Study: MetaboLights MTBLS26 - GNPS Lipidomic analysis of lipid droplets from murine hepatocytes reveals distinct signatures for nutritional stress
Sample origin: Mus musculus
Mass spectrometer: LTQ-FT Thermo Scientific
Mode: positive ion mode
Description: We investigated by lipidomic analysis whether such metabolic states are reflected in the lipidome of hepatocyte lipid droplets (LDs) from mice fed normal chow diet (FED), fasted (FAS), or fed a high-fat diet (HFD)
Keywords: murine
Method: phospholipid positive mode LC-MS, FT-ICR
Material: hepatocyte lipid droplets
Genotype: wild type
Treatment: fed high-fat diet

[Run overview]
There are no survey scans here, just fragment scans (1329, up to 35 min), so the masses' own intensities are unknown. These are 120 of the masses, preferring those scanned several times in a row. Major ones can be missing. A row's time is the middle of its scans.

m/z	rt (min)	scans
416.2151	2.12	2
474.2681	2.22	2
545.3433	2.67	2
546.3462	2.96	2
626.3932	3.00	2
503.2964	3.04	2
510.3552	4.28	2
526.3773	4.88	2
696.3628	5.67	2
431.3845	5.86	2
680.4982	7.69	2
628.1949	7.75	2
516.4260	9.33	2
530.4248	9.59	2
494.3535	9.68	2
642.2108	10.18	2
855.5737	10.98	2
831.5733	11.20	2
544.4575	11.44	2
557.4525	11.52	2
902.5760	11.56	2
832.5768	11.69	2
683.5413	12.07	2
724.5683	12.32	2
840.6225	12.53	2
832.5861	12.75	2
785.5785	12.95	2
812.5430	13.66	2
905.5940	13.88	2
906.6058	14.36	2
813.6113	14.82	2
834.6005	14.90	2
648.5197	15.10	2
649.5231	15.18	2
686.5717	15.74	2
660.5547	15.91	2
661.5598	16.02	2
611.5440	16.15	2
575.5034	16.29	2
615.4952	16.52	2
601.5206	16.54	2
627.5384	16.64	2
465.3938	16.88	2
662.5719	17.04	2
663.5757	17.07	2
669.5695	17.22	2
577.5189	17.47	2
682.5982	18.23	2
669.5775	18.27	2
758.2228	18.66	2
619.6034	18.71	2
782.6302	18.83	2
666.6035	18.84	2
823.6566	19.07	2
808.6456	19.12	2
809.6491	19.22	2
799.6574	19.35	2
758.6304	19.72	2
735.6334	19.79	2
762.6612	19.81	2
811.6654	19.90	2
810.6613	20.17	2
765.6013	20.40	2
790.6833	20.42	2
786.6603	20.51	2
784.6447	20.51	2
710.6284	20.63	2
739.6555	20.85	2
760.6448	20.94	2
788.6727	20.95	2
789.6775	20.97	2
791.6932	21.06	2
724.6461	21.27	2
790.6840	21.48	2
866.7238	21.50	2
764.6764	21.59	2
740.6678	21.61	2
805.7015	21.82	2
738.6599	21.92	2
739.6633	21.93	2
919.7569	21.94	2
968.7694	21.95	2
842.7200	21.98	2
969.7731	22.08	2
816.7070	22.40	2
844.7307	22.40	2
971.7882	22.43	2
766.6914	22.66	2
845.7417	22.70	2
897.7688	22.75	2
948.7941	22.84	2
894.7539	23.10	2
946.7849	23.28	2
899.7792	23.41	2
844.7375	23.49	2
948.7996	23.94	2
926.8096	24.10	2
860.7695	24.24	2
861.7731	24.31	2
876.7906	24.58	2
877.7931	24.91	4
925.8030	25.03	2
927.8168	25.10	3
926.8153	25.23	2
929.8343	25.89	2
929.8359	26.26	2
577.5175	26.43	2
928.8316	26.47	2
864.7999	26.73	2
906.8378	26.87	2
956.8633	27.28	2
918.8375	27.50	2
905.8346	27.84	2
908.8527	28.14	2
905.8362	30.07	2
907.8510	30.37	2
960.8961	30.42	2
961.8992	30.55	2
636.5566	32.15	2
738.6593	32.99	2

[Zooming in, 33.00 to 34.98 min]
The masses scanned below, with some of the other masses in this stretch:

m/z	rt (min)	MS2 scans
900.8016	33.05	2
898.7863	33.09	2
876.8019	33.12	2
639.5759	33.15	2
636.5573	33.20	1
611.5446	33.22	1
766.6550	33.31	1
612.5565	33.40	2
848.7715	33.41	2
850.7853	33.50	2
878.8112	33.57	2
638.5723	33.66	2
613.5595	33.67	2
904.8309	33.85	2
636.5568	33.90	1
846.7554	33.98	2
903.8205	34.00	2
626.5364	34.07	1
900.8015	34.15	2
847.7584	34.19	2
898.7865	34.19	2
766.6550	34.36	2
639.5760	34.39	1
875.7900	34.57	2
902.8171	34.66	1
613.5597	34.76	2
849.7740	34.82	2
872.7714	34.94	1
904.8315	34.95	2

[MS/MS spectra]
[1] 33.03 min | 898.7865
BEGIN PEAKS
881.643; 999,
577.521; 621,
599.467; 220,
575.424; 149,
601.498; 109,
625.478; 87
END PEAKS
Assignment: Tentative composition C57H104NO6+. This scan alone may not settle the call. Much of the strong signal is not assigned to this ion.

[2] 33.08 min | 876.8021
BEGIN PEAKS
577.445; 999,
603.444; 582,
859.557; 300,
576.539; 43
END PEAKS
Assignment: Tentative composition C55H106NO6+. Much of the strong signal is not assigned to this ion.

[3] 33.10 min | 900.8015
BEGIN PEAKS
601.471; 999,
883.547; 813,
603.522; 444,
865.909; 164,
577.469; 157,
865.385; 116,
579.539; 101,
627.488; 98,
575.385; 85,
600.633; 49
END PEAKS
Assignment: Tentative composition C57H106NO6+. Confidence 0.68.
Assigned peaks: 579.539 = C37H71O4+

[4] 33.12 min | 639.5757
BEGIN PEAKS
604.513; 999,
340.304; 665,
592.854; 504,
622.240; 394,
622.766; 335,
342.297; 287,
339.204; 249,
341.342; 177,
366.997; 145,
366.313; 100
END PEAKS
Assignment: Tentative composition C39H76NO5+. The selected precursor is its M+1 isotope peak.

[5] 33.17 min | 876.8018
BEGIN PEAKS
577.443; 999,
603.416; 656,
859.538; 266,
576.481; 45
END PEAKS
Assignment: Tentative composition C55H106NO6+. This scan alone may not settle the call. Much of the strong signal is not assigned to this ion.

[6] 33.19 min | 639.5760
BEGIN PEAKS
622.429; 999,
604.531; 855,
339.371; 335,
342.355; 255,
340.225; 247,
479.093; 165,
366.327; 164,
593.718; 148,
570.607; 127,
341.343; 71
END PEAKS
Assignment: Tentative composition C39H76NO5+. The selected precursor is its M+1 isotope peak.

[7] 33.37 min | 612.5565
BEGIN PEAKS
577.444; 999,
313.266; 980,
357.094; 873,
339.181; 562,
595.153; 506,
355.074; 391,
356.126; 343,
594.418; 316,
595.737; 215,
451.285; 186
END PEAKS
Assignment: Tentative composition C37H74NO5+. This scan alone may not settle the call. Much of the strong signal is not assigned to this ion.

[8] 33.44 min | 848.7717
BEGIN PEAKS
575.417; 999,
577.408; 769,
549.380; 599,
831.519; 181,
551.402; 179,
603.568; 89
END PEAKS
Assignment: Tentative composition C53H102NO6+. This scan alone may not settle the call. Much of the strong signal is not assigned to this ion.

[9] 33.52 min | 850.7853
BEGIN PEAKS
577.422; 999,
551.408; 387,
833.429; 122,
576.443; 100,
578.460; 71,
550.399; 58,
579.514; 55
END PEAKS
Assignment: Tentative composition C53H104NO6+. This scan alone may not settle the call. Much of the strong signal is not assigned to this ion.

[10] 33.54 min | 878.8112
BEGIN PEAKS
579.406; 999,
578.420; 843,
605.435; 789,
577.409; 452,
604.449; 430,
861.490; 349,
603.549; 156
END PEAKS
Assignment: Tentative composition C55H106NO6+. The selected precursor is its M+2 isotope peak.

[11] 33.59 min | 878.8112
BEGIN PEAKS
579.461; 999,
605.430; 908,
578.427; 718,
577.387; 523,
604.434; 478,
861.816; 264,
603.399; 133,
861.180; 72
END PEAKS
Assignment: Tentative composition C55H106NO6+. The selected precursor is its M+2 isotope peak.

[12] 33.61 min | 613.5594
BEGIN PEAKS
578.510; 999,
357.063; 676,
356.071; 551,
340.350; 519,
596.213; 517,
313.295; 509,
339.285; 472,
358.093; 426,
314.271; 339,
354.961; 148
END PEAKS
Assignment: Tentative composition C37H74NO5+. The selected precursor is its M+1 isotope peak.

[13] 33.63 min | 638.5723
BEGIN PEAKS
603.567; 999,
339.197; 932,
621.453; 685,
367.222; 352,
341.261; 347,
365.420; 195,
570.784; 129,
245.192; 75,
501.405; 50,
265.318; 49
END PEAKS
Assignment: Tentative composition C39H76NO5+. This scan alone may not settle the call. Much of the strong signal is not assigned to this ion.

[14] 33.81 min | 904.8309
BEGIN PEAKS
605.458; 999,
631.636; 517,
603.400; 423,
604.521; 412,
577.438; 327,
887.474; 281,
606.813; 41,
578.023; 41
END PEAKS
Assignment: Tentative composition C57H110NO6+. Much of the strong signal is not assigned to this ion.

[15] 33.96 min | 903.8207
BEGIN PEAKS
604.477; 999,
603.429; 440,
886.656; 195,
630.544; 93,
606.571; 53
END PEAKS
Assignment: Tentative composition C57H108NO6+. The selected precursor is its M+1 isotope peak.

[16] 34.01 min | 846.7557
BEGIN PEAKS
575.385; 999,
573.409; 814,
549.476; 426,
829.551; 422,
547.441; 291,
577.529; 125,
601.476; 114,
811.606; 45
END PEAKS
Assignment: Tentative composition C53H100NO6+. This scan alone may not settle the call. Much of the strong signal is not assigned to this ion.

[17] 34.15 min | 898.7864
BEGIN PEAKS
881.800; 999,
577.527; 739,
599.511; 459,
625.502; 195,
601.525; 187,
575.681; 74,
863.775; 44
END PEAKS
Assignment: Ion formula C57H104NO6+; adduct and structure open. Confidence 0.95. Likely class: Glycerolipids.
Assigned peaks: 601.525 = C39H69O4+

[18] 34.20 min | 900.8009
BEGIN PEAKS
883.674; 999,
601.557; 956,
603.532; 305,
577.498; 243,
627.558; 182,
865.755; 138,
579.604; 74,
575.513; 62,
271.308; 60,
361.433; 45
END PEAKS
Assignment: Tentative composition C57H106NO6+. Confidence 0.79.
Assigned peaks: 579.604 = C39H79O2+ | 601.557 = C40H73O3+ | 603.532 = C39H71O4+ | 627.558 = C38H75O6+

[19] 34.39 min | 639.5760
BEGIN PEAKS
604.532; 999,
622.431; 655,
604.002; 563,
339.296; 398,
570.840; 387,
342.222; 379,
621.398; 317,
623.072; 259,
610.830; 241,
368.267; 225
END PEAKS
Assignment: Tentative composition C39H76NO5+. The selected precursor is its M+1 isotope peak.

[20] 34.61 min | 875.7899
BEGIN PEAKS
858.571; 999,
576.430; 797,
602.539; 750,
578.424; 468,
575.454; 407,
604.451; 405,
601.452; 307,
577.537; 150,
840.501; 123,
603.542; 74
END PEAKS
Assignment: Tentative composition C55H104NO6+. The selected precursor is its M+1 isotope peak.

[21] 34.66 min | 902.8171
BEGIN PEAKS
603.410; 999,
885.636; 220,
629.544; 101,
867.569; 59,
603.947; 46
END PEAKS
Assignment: Tentative composition C57H108NO6+. Much of the strong signal is not assigned to this ion.

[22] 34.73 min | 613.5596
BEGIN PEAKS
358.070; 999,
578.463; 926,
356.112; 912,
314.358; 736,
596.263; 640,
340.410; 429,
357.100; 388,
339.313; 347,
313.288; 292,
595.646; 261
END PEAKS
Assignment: Tentative composition C37H74NO5+. The selected precursor is its M+1 isotope peak.

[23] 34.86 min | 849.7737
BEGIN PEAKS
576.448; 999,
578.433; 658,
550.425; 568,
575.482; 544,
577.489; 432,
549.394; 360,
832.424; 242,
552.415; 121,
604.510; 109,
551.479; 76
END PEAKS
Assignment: Tentative composition C53H102NO6+. The selected precursor is its M+1 isotope peak.

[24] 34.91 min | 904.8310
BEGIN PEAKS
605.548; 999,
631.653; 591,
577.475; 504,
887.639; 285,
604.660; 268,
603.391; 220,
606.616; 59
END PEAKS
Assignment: Tentative composition C57H110NO6+. Confidence 0.75.
Assigned peaks: 605.548 = C39H73O4+ | 606.616 = C40H80NO2+

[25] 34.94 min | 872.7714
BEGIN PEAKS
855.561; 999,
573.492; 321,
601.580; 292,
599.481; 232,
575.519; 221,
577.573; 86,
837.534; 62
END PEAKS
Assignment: Tentative composition C55H102NO6+. Much of the strong signal is not assigned to this ion.

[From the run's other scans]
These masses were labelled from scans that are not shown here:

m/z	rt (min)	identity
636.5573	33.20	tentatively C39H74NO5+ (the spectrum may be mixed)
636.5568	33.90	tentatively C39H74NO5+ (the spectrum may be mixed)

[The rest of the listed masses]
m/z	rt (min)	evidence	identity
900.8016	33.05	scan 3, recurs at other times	tentatively C57H106NO6+ (perhaps background, or a peak's tail)
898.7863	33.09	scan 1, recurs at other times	tentatively C57H104NO6+ (the spectrum may be mixed) (perhaps background, or a peak's tail)
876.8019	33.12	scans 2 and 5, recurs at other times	tentatively C55H106NO6+ (the spectrum may be mixed) (perhaps background, or a peak's tail)
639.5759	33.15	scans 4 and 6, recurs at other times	perhaps an isotope peak of C39H76NO5+ (perhaps background, or a peak's tail)
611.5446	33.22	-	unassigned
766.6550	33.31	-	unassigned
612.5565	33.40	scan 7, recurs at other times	tentatively C37H74NO5+ (the spectrum may be mixed) (perhaps background, or a peak's tail)
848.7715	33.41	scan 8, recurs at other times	tentatively C53H102NO6+ (the spectrum may be mixed) (perhaps background, or a peak's tail)
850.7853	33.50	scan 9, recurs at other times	tentatively C53H104NO6+ (the spectrum may be mixed) (perhaps background, or a peak's tail)
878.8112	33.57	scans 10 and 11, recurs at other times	perhaps an isotope peak of C55H106NO6+ (perhaps background, or a peak's tail)
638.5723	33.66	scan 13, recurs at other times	tentatively C39H76NO5+ (the spectrum may be mixed) (perhaps background, or a peak's tail)
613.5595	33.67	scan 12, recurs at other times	perhaps an isotope peak of C37H74NO5+ (perhaps background, or a peak's tail)
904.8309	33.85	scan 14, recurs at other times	tentatively C57H110NO6+ (the spectrum may be mixed) (perhaps background, or a peak's tail)
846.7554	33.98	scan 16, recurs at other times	tentatively C53H100NO6+ (the spectrum may be mixed) (perhaps background, or a peak's tail)
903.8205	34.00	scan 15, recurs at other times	perhaps an isotope peak of C57H108NO6+ (perhaps background, or a peak's tail)
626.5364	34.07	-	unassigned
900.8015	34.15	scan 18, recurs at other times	tentatively C57H106NO6+ (perhaps background, or a peak's tail)
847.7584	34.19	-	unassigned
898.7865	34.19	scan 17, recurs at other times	C57H104NO6+ (perhaps background, or a peak's tail)
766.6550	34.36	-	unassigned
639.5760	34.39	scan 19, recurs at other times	perhaps an isotope peak of C39H76NO5+ (perhaps background, or a peak's tail)
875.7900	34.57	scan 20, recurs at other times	perhaps an isotope peak of C55H104NO6+ (perhaps background, or a peak's tail)
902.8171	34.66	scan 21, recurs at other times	tentatively C57H108NO6+ (the spectrum may be mixed) (perhaps background, or a peak's tail)
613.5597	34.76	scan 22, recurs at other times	perhaps an isotope peak of C37H74NO5+ (perhaps background, or a peak's tail)
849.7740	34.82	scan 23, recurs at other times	perhaps an isotope peak of C53H102NO6+ (perhaps background, or a peak's tail)
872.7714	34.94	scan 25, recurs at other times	tentatively C55H102NO6+ (the spectrum may be mixed) (perhaps background, or a peak's tail)
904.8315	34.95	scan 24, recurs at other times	tentatively C57H110NO6+ (perhaps background, or a peak's tail)